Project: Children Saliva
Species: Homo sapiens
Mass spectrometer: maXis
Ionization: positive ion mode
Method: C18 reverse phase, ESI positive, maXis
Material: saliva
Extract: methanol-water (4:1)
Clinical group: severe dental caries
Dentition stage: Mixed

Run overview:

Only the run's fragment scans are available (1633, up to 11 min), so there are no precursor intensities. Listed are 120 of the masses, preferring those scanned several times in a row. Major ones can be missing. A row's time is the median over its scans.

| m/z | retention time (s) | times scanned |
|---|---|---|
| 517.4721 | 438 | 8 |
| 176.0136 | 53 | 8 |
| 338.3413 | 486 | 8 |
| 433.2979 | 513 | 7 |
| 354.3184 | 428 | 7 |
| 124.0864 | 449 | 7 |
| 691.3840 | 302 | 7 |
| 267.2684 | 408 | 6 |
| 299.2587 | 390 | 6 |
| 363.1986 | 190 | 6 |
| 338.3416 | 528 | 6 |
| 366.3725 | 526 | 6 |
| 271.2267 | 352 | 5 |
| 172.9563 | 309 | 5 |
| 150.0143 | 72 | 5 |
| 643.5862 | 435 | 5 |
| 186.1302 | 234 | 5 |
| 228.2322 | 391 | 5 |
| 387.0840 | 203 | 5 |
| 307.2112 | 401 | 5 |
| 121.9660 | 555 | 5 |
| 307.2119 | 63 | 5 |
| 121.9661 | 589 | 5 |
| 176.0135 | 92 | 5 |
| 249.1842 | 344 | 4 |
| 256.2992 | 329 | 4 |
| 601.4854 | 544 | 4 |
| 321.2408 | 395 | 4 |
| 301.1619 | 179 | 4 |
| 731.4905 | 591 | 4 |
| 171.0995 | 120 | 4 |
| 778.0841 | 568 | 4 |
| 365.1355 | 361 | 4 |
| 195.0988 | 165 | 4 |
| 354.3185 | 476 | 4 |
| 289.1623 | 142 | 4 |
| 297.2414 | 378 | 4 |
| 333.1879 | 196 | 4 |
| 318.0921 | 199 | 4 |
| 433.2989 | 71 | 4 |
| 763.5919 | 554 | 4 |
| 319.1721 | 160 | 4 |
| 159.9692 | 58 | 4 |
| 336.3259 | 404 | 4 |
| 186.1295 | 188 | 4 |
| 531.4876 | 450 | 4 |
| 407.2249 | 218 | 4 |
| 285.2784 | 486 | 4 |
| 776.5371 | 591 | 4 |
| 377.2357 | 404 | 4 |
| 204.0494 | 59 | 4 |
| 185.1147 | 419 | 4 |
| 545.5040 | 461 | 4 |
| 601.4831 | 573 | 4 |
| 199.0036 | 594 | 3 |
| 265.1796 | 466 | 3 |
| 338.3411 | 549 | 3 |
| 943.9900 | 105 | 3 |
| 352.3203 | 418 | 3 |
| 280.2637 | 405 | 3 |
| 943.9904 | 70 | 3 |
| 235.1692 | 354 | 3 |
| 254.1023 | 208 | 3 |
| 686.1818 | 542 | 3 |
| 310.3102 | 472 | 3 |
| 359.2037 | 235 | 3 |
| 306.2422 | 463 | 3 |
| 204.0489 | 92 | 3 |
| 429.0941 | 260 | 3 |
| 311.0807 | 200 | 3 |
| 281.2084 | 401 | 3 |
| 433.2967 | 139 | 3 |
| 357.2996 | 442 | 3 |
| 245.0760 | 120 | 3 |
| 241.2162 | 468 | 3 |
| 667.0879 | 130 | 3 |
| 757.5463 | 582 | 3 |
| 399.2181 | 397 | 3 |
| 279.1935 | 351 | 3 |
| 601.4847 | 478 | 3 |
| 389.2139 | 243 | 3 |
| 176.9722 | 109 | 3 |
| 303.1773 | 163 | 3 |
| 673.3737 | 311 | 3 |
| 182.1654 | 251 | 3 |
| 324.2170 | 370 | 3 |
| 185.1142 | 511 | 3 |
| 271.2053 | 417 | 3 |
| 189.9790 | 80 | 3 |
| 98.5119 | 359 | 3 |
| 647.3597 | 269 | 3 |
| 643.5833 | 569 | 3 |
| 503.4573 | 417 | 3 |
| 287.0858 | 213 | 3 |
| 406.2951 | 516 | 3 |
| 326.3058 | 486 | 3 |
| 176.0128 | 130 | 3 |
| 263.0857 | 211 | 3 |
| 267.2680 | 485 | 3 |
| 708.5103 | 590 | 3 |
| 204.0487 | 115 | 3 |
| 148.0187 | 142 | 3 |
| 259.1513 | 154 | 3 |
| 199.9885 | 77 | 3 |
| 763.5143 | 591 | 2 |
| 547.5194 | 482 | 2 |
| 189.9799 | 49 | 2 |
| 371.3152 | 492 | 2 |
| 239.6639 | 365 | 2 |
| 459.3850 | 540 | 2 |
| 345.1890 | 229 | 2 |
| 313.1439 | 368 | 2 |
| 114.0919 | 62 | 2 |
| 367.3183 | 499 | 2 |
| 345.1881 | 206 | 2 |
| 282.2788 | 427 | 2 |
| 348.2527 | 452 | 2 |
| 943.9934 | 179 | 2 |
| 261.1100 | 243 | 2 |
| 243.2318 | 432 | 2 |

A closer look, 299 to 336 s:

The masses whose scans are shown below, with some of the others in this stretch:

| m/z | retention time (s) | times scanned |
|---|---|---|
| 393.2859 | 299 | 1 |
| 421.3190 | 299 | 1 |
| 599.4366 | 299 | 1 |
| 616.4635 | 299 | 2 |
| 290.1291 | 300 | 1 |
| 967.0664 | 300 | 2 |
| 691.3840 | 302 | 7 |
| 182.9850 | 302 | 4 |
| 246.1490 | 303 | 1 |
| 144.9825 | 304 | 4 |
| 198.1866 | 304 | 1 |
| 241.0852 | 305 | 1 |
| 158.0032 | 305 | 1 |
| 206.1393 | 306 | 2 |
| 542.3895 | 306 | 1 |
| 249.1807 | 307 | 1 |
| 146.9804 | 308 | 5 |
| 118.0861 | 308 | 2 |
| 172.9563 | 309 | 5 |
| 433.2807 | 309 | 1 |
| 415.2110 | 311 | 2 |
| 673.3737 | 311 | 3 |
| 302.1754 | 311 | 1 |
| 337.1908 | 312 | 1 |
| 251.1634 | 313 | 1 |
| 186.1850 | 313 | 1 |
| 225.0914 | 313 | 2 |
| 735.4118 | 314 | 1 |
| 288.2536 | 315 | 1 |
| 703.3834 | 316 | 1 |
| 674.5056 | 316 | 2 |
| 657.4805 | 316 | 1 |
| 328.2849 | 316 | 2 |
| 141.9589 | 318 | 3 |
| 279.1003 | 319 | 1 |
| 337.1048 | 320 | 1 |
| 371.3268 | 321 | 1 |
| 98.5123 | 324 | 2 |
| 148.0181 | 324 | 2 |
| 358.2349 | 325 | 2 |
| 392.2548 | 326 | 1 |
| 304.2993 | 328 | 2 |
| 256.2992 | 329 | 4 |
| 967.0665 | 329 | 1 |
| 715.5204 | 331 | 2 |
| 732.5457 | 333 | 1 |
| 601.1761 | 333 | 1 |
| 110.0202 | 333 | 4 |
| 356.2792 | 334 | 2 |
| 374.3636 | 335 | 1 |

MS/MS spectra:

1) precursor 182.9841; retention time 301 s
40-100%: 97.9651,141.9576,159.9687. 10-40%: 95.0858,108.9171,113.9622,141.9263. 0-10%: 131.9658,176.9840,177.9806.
Reads as inorganic or metal-containing ion. Estimated probability 0.80.

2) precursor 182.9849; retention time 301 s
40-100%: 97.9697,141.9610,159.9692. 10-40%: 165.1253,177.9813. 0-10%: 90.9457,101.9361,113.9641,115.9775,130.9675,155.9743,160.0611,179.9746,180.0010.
Reads as inorganic or metal-containing ion. Estimated probability 0.80.

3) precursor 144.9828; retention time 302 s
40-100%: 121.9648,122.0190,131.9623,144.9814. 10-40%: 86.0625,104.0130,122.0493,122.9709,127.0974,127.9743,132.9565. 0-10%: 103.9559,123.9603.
Reads as iron adduct ion (FeC3H7NO2+). This scan alone may not settle the call. Estimated probability 0.94.

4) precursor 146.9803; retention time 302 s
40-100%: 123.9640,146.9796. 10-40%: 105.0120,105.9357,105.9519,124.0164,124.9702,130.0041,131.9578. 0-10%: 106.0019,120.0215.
Reads as inorganic or metal-containing ion. Estimated probability 0.80.

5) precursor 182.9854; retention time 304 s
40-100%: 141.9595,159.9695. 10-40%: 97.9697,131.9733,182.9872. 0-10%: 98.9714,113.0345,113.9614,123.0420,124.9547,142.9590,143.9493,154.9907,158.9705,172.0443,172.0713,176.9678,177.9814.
Reads as inorganic or metal-containing ion. Estimated probability 0.80.

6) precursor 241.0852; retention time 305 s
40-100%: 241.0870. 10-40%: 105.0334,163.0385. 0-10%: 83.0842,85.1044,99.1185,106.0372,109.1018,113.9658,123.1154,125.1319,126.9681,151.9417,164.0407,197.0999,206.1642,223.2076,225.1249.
Ion formula probably C15H13O3+. Estimated probability 0.57.
Annotated peaks:
105.0334 C7H5O+
163.0385 C9H7O3+ (loss of C6H6)
241.0870 C15H13O3+ (precursor)

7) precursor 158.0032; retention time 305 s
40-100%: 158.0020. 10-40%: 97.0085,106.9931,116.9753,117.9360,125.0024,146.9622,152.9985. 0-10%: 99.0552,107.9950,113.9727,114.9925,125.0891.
Reads as inorganic or metal-containing ion. This scan alone may not settle the call. Estimated probability 0.54.

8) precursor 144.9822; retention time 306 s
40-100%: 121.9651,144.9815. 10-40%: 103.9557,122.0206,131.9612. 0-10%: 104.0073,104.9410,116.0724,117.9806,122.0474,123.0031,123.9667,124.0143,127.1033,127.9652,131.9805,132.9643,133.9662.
Reads as iron adduct ion (FeC3H7NO2+). Estimated probability 0.96.

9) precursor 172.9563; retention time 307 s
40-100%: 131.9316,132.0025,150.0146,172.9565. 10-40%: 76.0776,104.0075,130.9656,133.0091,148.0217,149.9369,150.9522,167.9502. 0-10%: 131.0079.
Reads as inorganic or metal-containing ion. This scan alone may not settle the call. Estimated probability 0.78.

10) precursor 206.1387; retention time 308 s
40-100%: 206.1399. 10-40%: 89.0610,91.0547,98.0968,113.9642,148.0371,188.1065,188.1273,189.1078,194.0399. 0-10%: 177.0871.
Likely formula C9H19NO4 ([M+H]+, ion C9H20NO4+).

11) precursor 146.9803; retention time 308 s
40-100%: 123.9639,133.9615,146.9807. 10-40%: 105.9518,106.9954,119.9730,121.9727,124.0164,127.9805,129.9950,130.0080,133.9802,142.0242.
Reads as inorganic or metal-containing ion. Estimated probability 0.80.

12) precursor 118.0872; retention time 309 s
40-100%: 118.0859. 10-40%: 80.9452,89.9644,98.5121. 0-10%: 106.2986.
Ion formula probably C5H12NO2+. This scan alone may not settle the call.

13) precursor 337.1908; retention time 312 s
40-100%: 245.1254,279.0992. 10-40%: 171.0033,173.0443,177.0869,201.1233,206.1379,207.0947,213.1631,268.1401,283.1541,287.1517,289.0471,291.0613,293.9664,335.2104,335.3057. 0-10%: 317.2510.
Ion formula probably C21H25N2O2+. Some main peaks are unassigned, so the spectrum may be mixed.

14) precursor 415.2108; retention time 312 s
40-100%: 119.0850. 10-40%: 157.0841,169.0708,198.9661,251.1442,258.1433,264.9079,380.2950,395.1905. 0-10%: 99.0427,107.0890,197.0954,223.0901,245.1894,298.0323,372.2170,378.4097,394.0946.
Likely formula C24H30O6 ([M+H]+, ion C24H31O6+). This scan alone may not settle the call. Estimated probability 0.73.
Annotated peaks:
119.0850 C9H11+
169.0708 C5H13O6+
197.0954 C14H13O+
245.1894 C17H25O+
251.1442 C18H19O+

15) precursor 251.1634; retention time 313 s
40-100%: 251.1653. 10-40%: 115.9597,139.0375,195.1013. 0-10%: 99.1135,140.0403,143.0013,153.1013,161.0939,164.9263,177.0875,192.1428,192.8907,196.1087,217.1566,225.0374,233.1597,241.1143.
Ion formula probably C15H23O3+. This scan alone may not settle the call.

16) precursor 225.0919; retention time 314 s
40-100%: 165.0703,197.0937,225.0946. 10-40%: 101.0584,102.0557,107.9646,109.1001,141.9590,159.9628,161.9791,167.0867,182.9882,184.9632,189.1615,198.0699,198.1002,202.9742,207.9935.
Neutral losses: C2H4O2 to 165.0703. Fragments with one fitting formula: 102.0557 C4H8NO2+. Formula: undetermined. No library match.

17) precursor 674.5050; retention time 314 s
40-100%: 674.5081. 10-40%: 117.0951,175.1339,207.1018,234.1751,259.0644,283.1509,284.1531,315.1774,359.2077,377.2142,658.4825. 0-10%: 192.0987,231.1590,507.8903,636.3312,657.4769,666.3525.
Ion formula probably C33H72NO12+. This ion alone may not settle the call.

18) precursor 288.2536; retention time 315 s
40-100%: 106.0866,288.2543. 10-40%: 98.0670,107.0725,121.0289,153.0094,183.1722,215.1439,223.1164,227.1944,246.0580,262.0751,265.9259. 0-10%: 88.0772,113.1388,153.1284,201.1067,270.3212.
[M+H]+ of C16H33NO3; a weak lead is Lauryl diethanolamide, CCCCCCCCCCCC(=O)N(CCO)CCO or something close to it.

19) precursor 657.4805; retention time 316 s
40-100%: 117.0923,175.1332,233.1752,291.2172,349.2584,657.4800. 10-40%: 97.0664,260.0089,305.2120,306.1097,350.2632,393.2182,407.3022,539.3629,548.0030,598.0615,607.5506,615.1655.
Ion formula probably C33H69O12+. This scan alone may not settle the call. Some main peaks are unassigned, so the spectrum may be mixed.

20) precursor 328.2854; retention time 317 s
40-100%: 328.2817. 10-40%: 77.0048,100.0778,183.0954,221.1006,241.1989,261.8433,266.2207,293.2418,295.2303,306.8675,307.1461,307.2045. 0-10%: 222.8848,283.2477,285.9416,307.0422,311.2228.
Ion formula probably C19H38NO3+. This scan alone may not settle the call. Some main peaks are unassigned, so the spectrum may be mixed.

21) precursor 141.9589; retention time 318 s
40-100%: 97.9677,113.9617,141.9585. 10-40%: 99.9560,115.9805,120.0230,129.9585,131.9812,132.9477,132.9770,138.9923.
Reads as inorganic or metal-containing ion. Estimated probability 0.80.

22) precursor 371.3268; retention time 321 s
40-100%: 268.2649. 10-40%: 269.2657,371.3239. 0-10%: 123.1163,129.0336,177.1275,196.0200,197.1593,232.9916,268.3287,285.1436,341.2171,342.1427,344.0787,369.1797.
Ion formula probably C21H43N2O3+. Estimated probability 0.81.
Annotated peaks:
123.1163 C9H15+
268.2649 C17H34NO+
371.3239 C21H43N2O3+ (precursor)

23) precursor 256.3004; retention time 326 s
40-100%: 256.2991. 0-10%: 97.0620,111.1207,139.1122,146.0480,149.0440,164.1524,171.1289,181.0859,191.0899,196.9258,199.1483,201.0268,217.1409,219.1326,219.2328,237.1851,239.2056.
Ion formula probably C17H38N+. This scan alone may not settle the call.

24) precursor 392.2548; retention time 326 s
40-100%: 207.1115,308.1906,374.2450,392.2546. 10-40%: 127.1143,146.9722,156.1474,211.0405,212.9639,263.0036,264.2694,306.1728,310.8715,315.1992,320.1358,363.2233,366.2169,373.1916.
Ion formula probably C21H34N3O4+. Some main peaks are unassigned, so the spectrum may be mixed.

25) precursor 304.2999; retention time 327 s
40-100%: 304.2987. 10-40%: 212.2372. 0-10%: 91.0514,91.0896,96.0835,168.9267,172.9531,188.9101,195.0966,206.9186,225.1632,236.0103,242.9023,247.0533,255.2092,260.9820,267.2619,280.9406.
Composition C21H38N+; not identified further.

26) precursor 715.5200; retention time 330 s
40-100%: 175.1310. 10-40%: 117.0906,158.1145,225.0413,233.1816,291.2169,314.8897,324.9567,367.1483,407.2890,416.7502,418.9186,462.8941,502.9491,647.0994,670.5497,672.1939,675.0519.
Ion formula probably C36H75O13+. Some main peaks are unassigned, so the spectrum may be mixed.

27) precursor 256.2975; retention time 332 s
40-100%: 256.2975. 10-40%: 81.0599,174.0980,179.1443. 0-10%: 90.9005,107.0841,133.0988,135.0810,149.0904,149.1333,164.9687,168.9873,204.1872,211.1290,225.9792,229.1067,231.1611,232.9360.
Formula: undetermined. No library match.

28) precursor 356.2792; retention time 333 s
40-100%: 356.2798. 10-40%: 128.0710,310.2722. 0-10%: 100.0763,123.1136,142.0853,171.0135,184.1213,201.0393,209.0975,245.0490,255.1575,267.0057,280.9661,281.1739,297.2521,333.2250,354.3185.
Composition C20H38NO4+; not identified further.

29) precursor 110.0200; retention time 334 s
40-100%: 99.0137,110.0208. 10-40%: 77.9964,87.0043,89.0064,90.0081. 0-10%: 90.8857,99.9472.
Reads as inorganic or metal-containing ion. This scan alone may not settle the call. Estimated probability 0.79.

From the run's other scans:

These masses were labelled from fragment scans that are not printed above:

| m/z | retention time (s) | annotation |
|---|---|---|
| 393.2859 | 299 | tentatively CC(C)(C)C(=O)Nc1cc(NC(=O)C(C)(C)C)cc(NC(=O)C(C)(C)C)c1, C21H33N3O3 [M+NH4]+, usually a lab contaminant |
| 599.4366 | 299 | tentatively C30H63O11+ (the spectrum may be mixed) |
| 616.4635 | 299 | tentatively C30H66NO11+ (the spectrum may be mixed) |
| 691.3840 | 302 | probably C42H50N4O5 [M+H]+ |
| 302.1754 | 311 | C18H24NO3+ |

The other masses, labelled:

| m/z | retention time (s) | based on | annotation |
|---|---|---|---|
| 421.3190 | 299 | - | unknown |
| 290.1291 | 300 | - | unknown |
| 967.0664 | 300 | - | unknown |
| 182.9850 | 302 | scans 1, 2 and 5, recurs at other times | probably an inorganic or metal-containing ion (perhaps background, or a peak's tail) |
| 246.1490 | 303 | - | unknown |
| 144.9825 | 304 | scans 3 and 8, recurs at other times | probably an iron adduct ion (perhaps background, or a peak's tail) |
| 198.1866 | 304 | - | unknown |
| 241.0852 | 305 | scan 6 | tentatively C15H13O3+ |
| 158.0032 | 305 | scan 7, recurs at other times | probably an inorganic or metal-containing ion (perhaps background, or a peak's tail) |
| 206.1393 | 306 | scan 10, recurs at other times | probably C9H19NO4 [M+H]+ (perhaps background, or a peak's tail) |
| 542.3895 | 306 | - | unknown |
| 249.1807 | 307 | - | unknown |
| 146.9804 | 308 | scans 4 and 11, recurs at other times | probably an inorganic or metal-containing ion (perhaps background, or a peak's tail) |
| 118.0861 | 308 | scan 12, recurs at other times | tentatively C5H12NO2+ (perhaps background, or a peak's tail) |
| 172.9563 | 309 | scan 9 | probably an inorganic or metal-containing ion |
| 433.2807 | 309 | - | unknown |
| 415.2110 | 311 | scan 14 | probably C24H30O6 [M+H]+ |
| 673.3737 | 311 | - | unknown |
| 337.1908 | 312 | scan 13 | tentatively C21H25N2O2+ (the spectrum may be mixed) |
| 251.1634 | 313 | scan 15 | tentatively C15H23O3+ |
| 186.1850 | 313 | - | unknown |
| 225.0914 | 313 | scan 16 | unknown |
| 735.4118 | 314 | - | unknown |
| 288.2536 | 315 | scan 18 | tentatively Lauryl diethanolamide or an isomer, C16H33NO3 [M+H]+, usually a lab contaminant |
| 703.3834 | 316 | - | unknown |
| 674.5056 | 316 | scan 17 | tentatively C33H72NO12+ |
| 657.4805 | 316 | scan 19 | tentatively C33H69O12+ (the spectrum may be mixed) |
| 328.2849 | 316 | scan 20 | tentatively C19H38NO3+ (the spectrum may be mixed) |
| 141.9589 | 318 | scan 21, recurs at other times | probably an inorganic or metal-containing ion (perhaps background, or a peak's tail) |
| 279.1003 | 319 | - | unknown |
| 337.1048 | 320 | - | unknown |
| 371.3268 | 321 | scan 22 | tentatively C21H43N2O3+ |
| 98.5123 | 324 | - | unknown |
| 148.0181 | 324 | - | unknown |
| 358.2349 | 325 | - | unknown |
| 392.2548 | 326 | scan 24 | tentatively C21H34N3O4+ (the spectrum may be mixed) |
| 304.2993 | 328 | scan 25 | probably C21H38N+ |
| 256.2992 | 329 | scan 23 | tentatively C17H38N+ |
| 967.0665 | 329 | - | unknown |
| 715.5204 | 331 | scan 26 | tentatively C36H75O13+ (the spectrum may be mixed) |
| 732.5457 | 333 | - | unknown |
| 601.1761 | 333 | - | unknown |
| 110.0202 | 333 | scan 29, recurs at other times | probably an inorganic or metal-containing ion (perhaps background, or a peak's tail) |
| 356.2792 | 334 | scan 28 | probably C20H38NO4+ |
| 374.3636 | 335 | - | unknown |